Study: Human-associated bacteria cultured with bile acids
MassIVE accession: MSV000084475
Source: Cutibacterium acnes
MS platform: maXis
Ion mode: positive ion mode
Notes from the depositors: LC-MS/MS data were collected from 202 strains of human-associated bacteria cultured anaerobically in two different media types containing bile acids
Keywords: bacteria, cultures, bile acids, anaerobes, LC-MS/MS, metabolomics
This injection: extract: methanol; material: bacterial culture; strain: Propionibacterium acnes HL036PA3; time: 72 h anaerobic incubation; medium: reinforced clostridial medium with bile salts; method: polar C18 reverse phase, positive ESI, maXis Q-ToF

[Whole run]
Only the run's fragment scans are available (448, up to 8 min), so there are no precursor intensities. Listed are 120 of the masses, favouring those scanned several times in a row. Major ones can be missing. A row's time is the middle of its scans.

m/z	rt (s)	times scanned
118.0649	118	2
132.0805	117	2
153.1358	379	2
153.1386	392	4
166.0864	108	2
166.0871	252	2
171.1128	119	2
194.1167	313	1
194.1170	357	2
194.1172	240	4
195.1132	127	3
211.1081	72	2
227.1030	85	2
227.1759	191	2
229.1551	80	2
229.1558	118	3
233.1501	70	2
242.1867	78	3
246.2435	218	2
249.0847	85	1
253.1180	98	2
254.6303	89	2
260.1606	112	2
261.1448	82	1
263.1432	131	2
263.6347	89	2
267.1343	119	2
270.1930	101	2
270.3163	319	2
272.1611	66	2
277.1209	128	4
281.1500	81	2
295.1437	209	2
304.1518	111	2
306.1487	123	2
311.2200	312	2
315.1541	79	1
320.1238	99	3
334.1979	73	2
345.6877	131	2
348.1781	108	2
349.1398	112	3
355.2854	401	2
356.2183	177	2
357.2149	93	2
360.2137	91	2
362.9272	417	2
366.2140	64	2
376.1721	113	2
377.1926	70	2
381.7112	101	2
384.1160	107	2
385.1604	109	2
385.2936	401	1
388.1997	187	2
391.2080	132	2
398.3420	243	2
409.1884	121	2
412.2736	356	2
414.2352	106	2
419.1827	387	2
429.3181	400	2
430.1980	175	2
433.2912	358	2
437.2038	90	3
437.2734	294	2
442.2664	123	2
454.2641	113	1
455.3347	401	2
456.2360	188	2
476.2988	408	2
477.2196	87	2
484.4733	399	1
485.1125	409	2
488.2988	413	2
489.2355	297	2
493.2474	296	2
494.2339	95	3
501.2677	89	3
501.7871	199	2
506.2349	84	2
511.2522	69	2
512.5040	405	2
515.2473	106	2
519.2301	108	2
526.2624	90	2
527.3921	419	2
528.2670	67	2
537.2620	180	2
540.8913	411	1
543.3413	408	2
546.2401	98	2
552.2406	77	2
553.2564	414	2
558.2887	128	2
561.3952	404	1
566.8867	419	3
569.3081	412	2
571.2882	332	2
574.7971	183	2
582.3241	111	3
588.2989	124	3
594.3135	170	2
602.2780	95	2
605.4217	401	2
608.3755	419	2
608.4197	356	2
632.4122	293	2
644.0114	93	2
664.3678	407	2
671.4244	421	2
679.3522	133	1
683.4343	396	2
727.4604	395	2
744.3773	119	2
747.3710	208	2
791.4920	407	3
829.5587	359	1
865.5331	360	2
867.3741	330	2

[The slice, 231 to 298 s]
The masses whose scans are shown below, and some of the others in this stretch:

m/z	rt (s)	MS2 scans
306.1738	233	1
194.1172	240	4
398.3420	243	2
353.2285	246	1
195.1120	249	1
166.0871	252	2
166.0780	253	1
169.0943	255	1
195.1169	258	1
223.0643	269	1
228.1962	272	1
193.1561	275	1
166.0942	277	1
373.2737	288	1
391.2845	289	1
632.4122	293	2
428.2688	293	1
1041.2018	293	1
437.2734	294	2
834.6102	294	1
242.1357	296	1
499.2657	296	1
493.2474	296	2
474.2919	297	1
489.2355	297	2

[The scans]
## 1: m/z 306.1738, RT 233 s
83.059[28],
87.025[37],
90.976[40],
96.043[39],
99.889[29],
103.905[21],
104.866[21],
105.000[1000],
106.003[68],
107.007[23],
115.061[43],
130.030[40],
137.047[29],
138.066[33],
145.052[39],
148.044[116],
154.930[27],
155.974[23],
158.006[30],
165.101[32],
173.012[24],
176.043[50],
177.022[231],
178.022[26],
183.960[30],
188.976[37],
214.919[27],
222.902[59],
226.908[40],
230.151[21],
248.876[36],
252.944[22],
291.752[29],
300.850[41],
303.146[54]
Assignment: Ion formula probably C14H28NO4S+. This scan alone may not settle the call.
Peak assignments:
105.000: C3H5O2S+
177.022: C6H9O4S+

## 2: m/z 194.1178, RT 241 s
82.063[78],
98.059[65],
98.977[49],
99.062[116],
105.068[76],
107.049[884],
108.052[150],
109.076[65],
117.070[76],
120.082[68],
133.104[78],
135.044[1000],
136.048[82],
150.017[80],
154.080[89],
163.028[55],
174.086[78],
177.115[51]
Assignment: Composition C11H16NO2+; not identified further. This scan alone may not settle the call.
Peak assignments:
107.049: C7H7O+ (loss of C4H9NO)
117.070: C9H9+ (loss of C2H7NO2)
135.044: C8H7O2+ (loss of C3H9N)
Structure candidates, most likely first:
(4-carboxyphenyl)methyl-trimethylazanium, C[N+](C)(C)Cc1ccc(C(=O)O)cc1 as [M]+: 0.13
2-phenyl-2-(trimethylazaniumyl)acetate, C[N+](C)(C)C(C(=O)[O-])c1ccccc1 as [M+H]+: 0.03
C[N+](C)(C)CC(=O)c1ccc(O)cc1 as [M]+ (in silico): 0.03
other: 0.81

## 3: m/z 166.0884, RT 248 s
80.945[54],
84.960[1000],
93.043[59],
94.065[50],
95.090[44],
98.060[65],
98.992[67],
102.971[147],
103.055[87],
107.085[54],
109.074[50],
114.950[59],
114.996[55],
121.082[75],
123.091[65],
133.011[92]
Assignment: Low-mass fragments fit 103.055 C8H7+, 98.060 C5H8NO+, 94.065 C6H8N+. No confident formula. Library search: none.

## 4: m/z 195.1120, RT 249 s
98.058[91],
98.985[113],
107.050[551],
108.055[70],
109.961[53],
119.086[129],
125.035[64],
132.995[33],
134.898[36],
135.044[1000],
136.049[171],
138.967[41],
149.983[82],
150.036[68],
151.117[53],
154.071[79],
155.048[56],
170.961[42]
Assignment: Composition C10H15N2O2+; not identified further. This scan alone may not settle the call.
Peak assignments:
107.050: C7H7O+ (loss of C3H8N2O)
119.086: C9H11+ (loss of CH4N2O2)
125.035: C5H5N2O2+ (loss of C5H10)
135.044: C8H7O2+ (loss of C2H8N2)
Structure candidates for C10H14N2O2 [M+H]+, most likely first:
2-aminoethyl 4-(aminomethyl)benzoate, NCCOC(=O)c1ccc(CN)cc1: 0.05
N-(2-aminoethyl)-2-(4-hydroxyphenyl)acetamide, NCCNC(=O)Cc1ccc(O)cc1: 0.03
4-[(2-aminoethylamino)methyl]benzoic acid, NCCNCc1ccc(C(=O)O)cc1: 0.03
other: 0.89

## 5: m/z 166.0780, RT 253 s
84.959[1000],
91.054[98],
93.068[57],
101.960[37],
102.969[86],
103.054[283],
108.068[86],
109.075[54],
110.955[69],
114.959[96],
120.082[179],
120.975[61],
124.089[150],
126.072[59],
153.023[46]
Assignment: No confident formula. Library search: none.

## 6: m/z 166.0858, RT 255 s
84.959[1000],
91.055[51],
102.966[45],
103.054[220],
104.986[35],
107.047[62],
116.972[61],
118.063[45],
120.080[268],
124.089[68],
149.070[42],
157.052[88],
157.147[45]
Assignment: Composition C9H12NO2+; not identified further. Much of the strong signal is not assigned to this ion.

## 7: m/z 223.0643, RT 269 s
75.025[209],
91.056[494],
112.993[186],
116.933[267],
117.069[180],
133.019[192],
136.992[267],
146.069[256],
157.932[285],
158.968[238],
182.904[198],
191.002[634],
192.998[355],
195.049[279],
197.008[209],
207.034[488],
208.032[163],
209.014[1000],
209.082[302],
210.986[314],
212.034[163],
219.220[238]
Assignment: Ion formula probably C9H19S3+. Much of the strong signal is not assigned to this ion.

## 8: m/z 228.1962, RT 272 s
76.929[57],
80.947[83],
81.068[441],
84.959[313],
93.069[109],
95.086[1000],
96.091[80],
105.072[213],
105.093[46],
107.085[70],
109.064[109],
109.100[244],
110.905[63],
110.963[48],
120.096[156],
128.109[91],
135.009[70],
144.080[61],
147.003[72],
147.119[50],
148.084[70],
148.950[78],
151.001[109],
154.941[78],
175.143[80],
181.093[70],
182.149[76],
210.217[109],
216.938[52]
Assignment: Composition C13H26NO2+; not identified further.

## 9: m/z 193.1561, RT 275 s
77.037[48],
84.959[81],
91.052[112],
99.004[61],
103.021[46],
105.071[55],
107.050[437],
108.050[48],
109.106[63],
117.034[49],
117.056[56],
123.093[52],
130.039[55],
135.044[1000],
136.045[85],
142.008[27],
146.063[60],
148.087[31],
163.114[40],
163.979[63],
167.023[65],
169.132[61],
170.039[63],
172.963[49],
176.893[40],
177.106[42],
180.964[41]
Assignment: No confident formula. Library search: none.

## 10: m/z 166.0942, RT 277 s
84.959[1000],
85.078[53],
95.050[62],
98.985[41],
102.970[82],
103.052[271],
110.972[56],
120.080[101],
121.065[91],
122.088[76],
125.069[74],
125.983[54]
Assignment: No confident formula. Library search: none.

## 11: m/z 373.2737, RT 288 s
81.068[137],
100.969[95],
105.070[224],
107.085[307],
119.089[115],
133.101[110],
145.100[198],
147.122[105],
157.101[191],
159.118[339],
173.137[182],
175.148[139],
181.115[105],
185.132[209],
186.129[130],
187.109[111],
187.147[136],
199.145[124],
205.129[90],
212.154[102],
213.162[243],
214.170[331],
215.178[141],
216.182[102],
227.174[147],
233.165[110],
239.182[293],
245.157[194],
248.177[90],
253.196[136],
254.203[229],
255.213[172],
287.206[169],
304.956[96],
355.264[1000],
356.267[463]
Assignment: Composition C24H37O3+; not identified further.

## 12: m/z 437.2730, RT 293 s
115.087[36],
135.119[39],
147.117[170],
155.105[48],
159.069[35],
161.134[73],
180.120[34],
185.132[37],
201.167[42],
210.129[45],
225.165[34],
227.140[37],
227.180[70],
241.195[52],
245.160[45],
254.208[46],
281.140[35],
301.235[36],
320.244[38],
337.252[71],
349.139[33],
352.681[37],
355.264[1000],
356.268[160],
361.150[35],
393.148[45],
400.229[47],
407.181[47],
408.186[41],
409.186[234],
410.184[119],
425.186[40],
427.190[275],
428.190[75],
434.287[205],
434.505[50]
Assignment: Ion formula probably C25H41O4S+. This scan alone may not settle the call.
Peak assignments:
147.117: C11H15+
201.167: C12H25S+
227.180: C17H23+
241.195: C18H25+
337.252: C24H33O+

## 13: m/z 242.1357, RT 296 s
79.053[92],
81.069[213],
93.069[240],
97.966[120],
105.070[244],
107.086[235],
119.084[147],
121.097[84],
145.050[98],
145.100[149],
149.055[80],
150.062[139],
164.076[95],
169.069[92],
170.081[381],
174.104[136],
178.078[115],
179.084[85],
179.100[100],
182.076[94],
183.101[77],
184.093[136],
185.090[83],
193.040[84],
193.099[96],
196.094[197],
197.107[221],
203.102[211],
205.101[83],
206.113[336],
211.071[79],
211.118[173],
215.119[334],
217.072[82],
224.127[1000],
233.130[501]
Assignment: Losses from the precursor: C2H6O to 196.094. Low-mass fragments fit 79.053 C6H7+. No confident formula. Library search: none.

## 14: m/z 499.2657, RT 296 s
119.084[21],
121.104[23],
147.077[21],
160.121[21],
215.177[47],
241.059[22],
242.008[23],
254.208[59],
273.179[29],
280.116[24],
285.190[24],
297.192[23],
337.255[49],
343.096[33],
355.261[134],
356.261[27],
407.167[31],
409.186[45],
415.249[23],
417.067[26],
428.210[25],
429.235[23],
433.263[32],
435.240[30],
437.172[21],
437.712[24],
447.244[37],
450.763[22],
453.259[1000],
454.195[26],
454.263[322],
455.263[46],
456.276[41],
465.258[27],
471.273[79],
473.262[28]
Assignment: Ion formula probably C27H40NaO7+. This scan alone may not settle the call.
Peak assignments:
453.259: C26H38NaO5+ (loss of CH2O2)
471.273: C26H40NaO6+ (loss of CO)

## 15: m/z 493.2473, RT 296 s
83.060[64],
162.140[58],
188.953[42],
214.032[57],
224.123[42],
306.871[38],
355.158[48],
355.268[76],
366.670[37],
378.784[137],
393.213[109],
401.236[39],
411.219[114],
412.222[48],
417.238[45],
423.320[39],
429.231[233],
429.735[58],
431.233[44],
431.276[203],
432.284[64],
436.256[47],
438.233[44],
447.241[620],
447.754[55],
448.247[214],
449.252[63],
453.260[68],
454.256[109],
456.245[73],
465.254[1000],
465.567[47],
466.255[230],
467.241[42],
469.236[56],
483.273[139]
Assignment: Ion formula probably C27H33N4O5+. This scan alone may not settle the call.

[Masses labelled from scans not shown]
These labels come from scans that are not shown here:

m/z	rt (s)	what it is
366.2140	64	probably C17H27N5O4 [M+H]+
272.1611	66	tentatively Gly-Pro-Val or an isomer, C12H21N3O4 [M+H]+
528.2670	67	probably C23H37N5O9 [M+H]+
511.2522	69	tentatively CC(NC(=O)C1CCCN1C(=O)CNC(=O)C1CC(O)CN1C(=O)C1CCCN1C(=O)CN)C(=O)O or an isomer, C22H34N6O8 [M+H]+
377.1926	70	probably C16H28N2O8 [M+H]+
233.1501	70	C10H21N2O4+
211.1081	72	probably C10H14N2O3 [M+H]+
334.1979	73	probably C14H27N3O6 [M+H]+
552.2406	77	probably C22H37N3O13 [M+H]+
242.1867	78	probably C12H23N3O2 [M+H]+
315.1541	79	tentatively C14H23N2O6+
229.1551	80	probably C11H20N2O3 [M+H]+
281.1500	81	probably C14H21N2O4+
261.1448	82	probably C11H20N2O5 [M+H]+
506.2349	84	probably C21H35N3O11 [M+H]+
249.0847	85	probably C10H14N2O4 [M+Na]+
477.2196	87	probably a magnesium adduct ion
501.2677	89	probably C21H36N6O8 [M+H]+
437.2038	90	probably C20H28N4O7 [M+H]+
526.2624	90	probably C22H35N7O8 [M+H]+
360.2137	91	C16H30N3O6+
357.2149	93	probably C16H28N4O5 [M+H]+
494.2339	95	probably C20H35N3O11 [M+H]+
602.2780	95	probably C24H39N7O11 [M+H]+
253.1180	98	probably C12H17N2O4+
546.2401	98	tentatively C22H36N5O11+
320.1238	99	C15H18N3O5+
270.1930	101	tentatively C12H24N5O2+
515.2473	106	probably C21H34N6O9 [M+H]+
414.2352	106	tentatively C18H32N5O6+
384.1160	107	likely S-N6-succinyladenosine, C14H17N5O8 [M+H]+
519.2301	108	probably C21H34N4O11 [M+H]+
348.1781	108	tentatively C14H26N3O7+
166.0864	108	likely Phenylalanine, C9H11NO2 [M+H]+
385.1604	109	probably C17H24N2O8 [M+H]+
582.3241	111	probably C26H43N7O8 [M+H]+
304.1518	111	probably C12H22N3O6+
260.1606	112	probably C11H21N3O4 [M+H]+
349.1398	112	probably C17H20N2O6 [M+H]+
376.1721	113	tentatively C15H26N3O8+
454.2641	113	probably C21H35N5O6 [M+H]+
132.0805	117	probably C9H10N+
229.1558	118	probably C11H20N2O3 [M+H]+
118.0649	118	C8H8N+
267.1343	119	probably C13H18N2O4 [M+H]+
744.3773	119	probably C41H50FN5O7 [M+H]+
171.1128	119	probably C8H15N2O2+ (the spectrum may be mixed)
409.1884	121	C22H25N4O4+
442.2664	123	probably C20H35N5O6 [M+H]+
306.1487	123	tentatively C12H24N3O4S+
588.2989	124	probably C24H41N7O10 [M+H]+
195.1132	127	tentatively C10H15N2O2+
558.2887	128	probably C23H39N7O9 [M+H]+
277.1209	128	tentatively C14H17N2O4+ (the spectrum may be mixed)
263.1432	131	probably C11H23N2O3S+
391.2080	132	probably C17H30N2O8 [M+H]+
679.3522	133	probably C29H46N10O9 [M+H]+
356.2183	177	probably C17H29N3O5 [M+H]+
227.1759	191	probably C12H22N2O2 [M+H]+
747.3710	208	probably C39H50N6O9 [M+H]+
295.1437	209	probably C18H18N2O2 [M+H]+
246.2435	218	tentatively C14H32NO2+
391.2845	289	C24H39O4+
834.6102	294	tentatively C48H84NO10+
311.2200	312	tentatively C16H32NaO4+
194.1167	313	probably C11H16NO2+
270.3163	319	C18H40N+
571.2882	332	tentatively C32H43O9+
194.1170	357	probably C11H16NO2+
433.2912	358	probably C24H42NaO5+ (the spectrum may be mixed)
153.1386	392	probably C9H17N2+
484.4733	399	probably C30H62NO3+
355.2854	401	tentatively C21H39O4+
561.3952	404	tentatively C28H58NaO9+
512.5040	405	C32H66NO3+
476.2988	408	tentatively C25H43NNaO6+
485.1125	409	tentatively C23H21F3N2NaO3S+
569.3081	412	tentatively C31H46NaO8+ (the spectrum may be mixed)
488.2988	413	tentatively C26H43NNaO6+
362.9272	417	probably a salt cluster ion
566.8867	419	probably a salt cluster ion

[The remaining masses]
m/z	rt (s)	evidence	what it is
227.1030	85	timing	probably [M+H]+ of the molecule that gives 249.0847 (C10H14N2O4)
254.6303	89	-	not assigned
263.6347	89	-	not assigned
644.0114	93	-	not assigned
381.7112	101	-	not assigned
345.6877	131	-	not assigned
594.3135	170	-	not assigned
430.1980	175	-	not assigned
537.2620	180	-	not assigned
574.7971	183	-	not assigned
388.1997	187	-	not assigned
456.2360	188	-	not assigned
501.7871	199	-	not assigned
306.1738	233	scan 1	tentatively C14H28NO4S+
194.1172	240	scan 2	probably C11H16NO2+
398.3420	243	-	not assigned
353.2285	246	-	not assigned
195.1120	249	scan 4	probably C10H15N2O2+
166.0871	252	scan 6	probably C9H12NO2+ (the spectrum may be mixed)
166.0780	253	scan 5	not assigned
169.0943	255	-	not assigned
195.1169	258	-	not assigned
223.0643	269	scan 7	tentatively C9H19S3+ (the spectrum may be mixed)
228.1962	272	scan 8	probably C13H26NO2+
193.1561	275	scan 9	not assigned
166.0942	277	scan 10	not assigned
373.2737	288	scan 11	probably C24H37O3+
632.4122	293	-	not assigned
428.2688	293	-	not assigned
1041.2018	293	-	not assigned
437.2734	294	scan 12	tentatively C25H41O4S+
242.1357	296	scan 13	not assigned
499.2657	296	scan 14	tentatively C27H40NaO7+
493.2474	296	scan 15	tentatively C27H33N4O5+
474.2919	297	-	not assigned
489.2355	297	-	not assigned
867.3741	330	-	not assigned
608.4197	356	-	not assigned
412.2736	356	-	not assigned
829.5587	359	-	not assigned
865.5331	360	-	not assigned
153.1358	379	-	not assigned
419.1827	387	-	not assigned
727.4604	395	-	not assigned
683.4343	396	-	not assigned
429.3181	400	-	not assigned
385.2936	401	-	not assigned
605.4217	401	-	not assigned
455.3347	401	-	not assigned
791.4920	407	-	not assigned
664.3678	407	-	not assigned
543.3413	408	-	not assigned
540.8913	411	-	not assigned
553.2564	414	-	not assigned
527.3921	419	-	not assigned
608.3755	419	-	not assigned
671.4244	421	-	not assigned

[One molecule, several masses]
- At 85 s, 2 masses probably come from one molecule, C10H14N2O4: 249.0847 [M+Na]+ and 227.1030 [M+H]+.